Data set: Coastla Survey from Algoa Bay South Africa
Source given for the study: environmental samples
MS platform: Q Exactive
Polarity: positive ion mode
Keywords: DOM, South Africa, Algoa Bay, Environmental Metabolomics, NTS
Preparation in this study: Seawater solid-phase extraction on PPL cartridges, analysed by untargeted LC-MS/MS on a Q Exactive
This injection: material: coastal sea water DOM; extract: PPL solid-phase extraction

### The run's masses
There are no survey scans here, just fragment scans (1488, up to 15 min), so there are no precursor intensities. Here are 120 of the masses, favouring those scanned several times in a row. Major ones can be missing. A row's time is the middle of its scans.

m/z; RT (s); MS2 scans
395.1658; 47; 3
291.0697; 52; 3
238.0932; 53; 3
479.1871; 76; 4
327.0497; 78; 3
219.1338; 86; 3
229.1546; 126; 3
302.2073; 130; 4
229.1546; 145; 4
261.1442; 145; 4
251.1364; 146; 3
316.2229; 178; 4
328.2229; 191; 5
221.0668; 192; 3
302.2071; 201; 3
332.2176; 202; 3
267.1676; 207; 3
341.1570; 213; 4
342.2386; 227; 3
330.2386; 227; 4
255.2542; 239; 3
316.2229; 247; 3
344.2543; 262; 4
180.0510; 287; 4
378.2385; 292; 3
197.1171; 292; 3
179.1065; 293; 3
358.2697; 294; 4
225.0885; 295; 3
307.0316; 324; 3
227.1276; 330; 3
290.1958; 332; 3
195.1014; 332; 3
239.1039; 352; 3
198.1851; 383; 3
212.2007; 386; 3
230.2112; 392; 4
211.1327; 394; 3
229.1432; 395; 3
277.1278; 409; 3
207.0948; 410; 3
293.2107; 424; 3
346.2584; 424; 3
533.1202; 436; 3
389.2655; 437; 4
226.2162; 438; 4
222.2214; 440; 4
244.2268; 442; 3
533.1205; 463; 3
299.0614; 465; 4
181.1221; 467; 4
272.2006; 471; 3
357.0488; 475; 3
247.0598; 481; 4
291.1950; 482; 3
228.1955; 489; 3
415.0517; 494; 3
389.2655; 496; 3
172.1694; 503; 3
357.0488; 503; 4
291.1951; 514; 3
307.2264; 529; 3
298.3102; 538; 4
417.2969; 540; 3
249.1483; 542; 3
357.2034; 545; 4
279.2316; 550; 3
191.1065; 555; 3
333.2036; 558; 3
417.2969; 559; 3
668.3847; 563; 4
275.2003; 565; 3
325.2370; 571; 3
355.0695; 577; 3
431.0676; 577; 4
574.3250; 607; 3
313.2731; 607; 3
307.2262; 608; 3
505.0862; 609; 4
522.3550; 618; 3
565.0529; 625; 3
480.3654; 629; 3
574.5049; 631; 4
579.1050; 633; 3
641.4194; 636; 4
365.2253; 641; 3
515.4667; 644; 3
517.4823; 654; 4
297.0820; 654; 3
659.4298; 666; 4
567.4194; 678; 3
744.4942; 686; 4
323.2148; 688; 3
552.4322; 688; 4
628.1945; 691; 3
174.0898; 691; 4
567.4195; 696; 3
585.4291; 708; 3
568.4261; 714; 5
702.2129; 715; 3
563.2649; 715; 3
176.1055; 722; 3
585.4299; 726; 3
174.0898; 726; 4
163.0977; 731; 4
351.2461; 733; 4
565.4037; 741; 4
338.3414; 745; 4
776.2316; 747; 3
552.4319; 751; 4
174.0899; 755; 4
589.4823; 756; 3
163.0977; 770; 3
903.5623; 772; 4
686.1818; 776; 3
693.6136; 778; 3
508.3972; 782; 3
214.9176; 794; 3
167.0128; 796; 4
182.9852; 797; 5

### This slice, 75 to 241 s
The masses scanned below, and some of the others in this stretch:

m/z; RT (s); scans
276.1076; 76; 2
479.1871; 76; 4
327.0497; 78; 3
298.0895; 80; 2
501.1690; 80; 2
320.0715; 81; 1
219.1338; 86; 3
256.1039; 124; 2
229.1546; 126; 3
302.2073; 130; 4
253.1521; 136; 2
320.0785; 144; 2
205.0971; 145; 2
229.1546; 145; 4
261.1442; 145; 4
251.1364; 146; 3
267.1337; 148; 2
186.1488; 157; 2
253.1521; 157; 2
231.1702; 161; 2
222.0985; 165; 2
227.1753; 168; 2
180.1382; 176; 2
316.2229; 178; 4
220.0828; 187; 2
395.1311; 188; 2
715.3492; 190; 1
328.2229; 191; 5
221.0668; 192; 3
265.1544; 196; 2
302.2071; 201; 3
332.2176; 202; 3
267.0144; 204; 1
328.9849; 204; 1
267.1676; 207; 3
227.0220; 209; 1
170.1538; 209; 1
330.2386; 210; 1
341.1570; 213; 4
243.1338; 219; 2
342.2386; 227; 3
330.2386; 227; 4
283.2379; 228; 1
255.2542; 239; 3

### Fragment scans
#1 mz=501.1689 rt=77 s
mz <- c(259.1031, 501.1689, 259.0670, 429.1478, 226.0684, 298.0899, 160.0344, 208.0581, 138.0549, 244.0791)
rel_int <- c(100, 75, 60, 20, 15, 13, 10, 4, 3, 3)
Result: Likely (NAG)(anNAM)-None, CC(=O)NC1C(OC2C3COC(O3)C(NC(C)=O)C2OC(C)C(=O)O)OC(CO)C(O)C1O (C19H30N2O12, [M+Na]+). A better scan would help confirm this. Confidence 0.71.
Annotated peaks:
  226.0684 C8H13NNaO5+
  259.0670 C7H15O10+
  259.1031 C8H19O9+
  298.0899 C11H17NNaO7+
  429.1478 C16H26N2NaO10+ loss of C3H4O2
  501.1689 C19H30N2NaO12+ precursor
Ranked candidates for C19H30N2O12 [M+Na]+:
  71% (NAG)(anNAM)-None, CC(=O)NC1C(OC2C3COC(O3)C(NC(C)=O)C2OC(C)C(=O)O)OC(CO)C(O)C1O
  29% something else

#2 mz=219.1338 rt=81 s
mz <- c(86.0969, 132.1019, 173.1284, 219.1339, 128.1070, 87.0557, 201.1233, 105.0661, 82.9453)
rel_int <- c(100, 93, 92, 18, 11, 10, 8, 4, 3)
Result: Tentative: Serylleucine (C9H18N2O4, [M+H]+), CC(C)CC(NC(=O)C(N)CO)C(=O)O, or a close isomer.
Annotated peaks:
  86.0969 C5H12N+ loss of C4H7NO4
  87.0557 C3H7N2O+ loss of C6H12O3
  132.1019 C6H14NO2+ loss of C3H5NO2
  173.1284 C8H17N2O2+ loss of CH2O2
  201.1233 C9H17N2O3+ loss of H2O
  219.1339 C9H19N2O4+ precursor

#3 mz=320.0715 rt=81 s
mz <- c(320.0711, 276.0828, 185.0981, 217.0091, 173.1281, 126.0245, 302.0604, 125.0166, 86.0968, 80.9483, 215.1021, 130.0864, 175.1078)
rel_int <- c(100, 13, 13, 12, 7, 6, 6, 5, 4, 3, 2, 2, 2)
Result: Precursor loses CO2 to 276.0828. Small ions: 86.0968 C5H12N+. Often a marker: 86.0968 (leucine or isoleucine immonium); isomers are possible.

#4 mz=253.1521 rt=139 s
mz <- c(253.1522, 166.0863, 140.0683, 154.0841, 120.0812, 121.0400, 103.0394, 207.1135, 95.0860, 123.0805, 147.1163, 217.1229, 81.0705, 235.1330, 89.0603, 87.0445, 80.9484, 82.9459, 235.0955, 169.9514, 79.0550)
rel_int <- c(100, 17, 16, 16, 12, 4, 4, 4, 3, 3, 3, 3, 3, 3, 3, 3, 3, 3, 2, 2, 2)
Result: Likely formula C11H22N2O3 ([M+Na]+, ion C11H22N2NaO3+). Confidence 0.90.
Annotated peaks:
  79.0550 C6H7+
  81.0705 C6H9+ loss of C5H13N2NaO3
  87.0445 C4H7O2+ loss of C7H15N2NaO
  95.0860 C7H11+ loss of C4H11N2NaO3
  103.0394 C4H7O3+ loss of C7H15N2Na
  120.0812 C8H10N+
  123.0805 C8H11O+
  140.0683 C5H11NNaO2+ loss of C6H11NO
  154.0841 C6H13NNaO2+ loss of C5H9NO
  166.0863 C9H12NO2+
  253.1522 C11H22N2NaO3+ precursor

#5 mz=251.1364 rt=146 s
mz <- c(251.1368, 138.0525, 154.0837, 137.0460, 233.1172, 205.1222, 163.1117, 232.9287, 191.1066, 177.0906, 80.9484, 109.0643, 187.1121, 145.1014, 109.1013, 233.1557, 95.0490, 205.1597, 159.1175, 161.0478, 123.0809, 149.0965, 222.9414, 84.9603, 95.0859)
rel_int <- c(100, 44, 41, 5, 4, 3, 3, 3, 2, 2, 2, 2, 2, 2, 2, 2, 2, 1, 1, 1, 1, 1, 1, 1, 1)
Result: Likely formula C11H20N2O3 ([M+Na]+, ion C11H20N2NaO3+). Confidence 0.98.
Annotated peaks:
  109.0643 C7H9O+ loss of C4H11N2NaO2
  109.1013 C8H13+ loss of C3H7N2NaO3
  138.0525 C5H9NNaO2+ loss of C6H11NO
  154.0837 C6H13NNaO2+ loss of C5H7NO
  163.1117 C11H15O+
  177.0906 C11H13O2+
  251.1368 C11H20N2NaO3+ precursor

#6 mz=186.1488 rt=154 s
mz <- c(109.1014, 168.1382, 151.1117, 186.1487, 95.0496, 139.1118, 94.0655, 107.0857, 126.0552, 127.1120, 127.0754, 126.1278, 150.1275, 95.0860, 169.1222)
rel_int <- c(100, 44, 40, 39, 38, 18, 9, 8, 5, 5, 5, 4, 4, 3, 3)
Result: The ion is C10H20NO2+. Confidence 1.00.
Annotated peaks:
  94.0655 C6H8N+
  95.0496 C6H7O+
  107.0857 C8H11+
  109.1014 C8H13+ loss of C2H7NO2
  127.0754 C7H11O2+ loss of C3H9N
  127.1120 C8H15O+ loss of C2H5NO
  139.1118 C9H15O+ loss of CH5NO
  151.1117 C10H15O+ loss of H2O + NH3
  168.1382 C10H18NO+ loss of H2O
  186.1487 C10H20NO2+ precursor

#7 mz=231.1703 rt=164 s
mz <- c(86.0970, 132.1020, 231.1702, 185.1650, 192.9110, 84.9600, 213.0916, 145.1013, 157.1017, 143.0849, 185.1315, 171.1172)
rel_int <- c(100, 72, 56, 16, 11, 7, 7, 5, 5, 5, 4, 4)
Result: Likely formula C11H22N2O3 ([M+H]+, ion C11H23N2O3+). Confidence 0.98. Likely class: Carboxylic acids and derivatives.
Annotated peaks:
  86.0970 C5H12N+ loss of C6H11NO3
  132.1020 C6H14NO2+ loss of C5H9NO
  185.1650 C10H21N2O+ loss of CH2O2
  231.1702 C11H23N2O3+ precursor
Ranked candidates for C11H22N2O3 [M+H]+:
  6% Valylleucine, CC(C)CC(NC(=O)C(N)C(C)C)C(=O)O
  6% ValylIsoleucine, CCC(C)C(NC(=O)C(N)C(C)C)C(=O)O
  88% something else

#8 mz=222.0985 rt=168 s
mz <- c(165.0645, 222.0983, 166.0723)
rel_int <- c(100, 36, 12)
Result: Likely formula C9H11N5O2 ([M+H]+, ion C9H12N5O2+). Confidence 0.99.
Annotated peaks:
  165.0645 C6H7N5O+•
  166.0723 C6H8N5O+ loss of C3H4O
  222.0983 C9H12N5O2+ precursor

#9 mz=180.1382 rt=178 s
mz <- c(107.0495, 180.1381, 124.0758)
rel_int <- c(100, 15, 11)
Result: The ion is C11H18NO+. Confidence 1.00.
Annotated peaks:
  107.0495 C7H7O+ loss of C4H11N
  124.0758 C7H10NO+ loss of C4H8
  180.1381 C11H18NO+ precursor

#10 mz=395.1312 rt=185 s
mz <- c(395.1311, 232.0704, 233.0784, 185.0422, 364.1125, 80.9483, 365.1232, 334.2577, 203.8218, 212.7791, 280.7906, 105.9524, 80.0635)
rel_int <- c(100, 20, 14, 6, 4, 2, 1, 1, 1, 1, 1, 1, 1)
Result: Neutral formula C17H24O9 ([M+Na]+); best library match Syringin, SMILES COc1cc(C=CCO)cc(OC)c1OC1OC(CO)C(O)C(O)C1O. Stereochemistry is not determined.
Annotated peaks:
  185.0422 C6H10NaO5+
  232.0704 C11H13NaO4+•
  233.0784 C11H14NaO4+ loss of C6H10O5
  364.1125 C16H21NaO8+•
  395.1311 C17H24NaO9+ precursor

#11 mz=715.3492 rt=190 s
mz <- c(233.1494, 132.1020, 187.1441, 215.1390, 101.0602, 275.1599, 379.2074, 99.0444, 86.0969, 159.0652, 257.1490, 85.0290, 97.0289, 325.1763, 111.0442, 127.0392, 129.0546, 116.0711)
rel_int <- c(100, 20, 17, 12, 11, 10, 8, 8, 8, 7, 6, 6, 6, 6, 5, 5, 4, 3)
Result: Small ions: 159.0652 C7H11O4+, 132.1020 C6H14NO2+, 101.0602 C5H9O2+, 99.0444 C5H7O2+, 97.0289 C5H5O2+, 86.0969 C5H12N+, 85.0290 C4H5O2+. Tentative formulas, best first: C30H55N2O17+ 0.30.

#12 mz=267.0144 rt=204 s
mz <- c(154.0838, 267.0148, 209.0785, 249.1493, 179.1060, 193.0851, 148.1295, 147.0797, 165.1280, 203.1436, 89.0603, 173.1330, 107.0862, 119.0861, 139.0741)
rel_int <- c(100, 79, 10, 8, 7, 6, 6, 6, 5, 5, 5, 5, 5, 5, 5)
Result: Unassigned.

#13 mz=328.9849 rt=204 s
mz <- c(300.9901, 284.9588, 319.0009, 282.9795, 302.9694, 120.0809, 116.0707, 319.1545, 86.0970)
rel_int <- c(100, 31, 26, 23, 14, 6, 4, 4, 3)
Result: Precursor loses CO to 300.9901, CH2O2 to 282.9795. Small ions: 120.0809 C8H10N+.

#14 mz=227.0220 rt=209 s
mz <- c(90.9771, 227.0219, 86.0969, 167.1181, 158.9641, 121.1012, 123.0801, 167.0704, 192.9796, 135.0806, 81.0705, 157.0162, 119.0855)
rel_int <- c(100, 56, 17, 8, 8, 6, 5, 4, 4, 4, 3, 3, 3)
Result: Unassigned.

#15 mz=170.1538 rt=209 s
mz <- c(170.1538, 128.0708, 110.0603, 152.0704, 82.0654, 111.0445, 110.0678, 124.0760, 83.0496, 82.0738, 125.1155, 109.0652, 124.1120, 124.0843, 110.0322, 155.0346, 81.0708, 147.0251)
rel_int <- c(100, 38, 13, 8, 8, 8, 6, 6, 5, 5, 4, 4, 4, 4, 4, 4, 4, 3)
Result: Likely formula C10H19NO ([M+H]+, ion C10H20NO+).

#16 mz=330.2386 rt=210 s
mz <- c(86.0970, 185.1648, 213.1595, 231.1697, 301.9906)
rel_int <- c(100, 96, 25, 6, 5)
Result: Tentatively Ile-Val-Val, CCC(C)C(N)C(=O)NC(C(=O)NC(C(=O)O)C(C)C)C(C)C or a related isomer (C16H31N3O4, [M+H]+). Confidence 0.52.
Annotated peaks:
  86.0970 C5H12N+
  185.1648 C10H21N2O+ loss of C6H11NO3
  213.1595 C11H21N2O2+ loss of C5H11NO2
  231.1697 C11H23N2O3+ loss of C5H9NO
Ranked candidates for C16H31N3O4 [M+H]+:
  22% Ile-Val-Val, CCC(C)C(N)C(=O)NC(C(=O)NC(C(=O)O)C(C)C)C(C)C
  19% Leu-Val-Val, CC(C)CC(N)C(=O)NC(C(=O)NC(C(=O)O)C(C)C)C(C)C
  3% Val-Leu-Val, CC(C)CC(NC(=O)C(N)C(C)C)C(=O)NC(C(=O)O)C(C)C
  56% something else

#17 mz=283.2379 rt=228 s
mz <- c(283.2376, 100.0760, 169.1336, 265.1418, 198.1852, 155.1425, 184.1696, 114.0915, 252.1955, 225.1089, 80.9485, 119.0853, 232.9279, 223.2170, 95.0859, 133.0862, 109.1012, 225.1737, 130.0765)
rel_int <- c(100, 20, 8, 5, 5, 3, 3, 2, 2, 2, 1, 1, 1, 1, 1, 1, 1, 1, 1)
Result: Tentative formulas, best first: C16H31N2O2+ 0.62. Assuming C16H31N2O2+: assigned product ions: 252.1955 C15H26NO2+, 223.2170 C14H27N2+, 198.1852 C12H24NO+, 184.1696 C11H22NO+, 169.1336 C9H17N2O+, 155.1425 C10H19O+, 119.0853 C9H11+, 114.0915 C6H12NO+, 100.0760 C5H10NO+, 95.0859 C7H11+.

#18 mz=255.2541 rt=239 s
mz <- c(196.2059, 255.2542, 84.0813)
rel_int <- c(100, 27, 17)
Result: Ion formula probably C14H31N4+. Confidence 0.67.
Annotated peaks:
  84.0813 C5H10N+ loss of C9H21N3
  196.2059 C13H26N+ loss of CH5N3
  255.2542 C14H31N4+ precursor

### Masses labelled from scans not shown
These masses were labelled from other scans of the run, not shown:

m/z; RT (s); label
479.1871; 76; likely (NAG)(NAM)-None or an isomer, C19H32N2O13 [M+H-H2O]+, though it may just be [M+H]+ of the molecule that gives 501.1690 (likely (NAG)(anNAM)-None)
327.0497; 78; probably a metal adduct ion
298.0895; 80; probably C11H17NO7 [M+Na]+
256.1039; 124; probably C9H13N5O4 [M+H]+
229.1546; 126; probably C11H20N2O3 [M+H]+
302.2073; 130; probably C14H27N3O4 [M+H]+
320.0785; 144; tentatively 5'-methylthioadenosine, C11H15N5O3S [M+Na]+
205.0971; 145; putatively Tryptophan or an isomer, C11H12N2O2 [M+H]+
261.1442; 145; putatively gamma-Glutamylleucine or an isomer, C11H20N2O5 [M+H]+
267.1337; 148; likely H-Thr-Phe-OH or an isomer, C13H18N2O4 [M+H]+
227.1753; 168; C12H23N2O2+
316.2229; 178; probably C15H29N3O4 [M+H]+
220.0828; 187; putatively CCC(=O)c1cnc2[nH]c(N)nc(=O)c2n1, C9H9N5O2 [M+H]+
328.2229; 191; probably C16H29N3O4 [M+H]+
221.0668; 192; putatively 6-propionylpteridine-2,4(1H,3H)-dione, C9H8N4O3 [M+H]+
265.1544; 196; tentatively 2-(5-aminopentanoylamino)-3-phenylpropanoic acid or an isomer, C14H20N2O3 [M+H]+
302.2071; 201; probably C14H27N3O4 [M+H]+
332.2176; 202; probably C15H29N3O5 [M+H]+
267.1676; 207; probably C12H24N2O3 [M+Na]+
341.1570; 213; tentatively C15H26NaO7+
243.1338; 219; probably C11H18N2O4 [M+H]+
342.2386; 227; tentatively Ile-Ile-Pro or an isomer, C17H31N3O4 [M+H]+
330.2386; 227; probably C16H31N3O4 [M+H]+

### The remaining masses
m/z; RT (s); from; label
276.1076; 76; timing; probably [M+H]+ of the molecule that gives 298.0895 (C11H17NO7)
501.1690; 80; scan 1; likely (NAG)(anNAM)-None, C19H30N2O12 [M+Na]+
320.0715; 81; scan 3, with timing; probably [M+2Na-H]+ of the molecule that gives 298.0895 (C11H17NO7)
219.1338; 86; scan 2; tentatively Serylleucine or an isomer, C9H18N2O4 [M+H]+
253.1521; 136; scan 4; probably C11H22N2O3 [M+Na]+
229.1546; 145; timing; probably [M+H]+ of the molecule that gives 251.1364 (C11H20N2O3)
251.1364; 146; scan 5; probably C11H20N2O3 [M+Na]+
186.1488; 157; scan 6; C10H20NO2+
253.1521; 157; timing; probably [M+Na]+ of the molecule that gives 231.1702 (C11H22N2O3)
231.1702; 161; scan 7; probably C11H22N2O3 [M+H]+
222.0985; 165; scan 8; probably C9H11N5O2 [M+H]+
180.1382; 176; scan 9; C11H18NO+
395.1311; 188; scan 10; putatively Syringin or an isomer, C17H24O9 [M+Na]+
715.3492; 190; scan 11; unknown
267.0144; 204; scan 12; unknown
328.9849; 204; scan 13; unknown
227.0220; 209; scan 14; unknown
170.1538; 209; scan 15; probably C10H19NO [M+H]+
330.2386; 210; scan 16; tentatively Ile-Val-Val or an isomer, C16H31N3O4 [M+H]+
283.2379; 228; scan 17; unknown
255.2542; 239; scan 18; tentatively C14H31N4+

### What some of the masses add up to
- At 80 s, 3 masses probably come from one molecule, C11H17NO7: 298.0895 [M+Na]+, 276.1076 [M+H]+ and 320.0715 [M+2Na-H]+.
- At 146 s, 2 masses probably come from one molecule, C11H20N2O3: 251.1364 [M+Na]+ and 229.1546 [M+H]+.
- At 161 s, 2 masses probably come from one molecule, C11H22N2O3: 231.1702 [M+H]+ and 253.1521 [M+Na]+.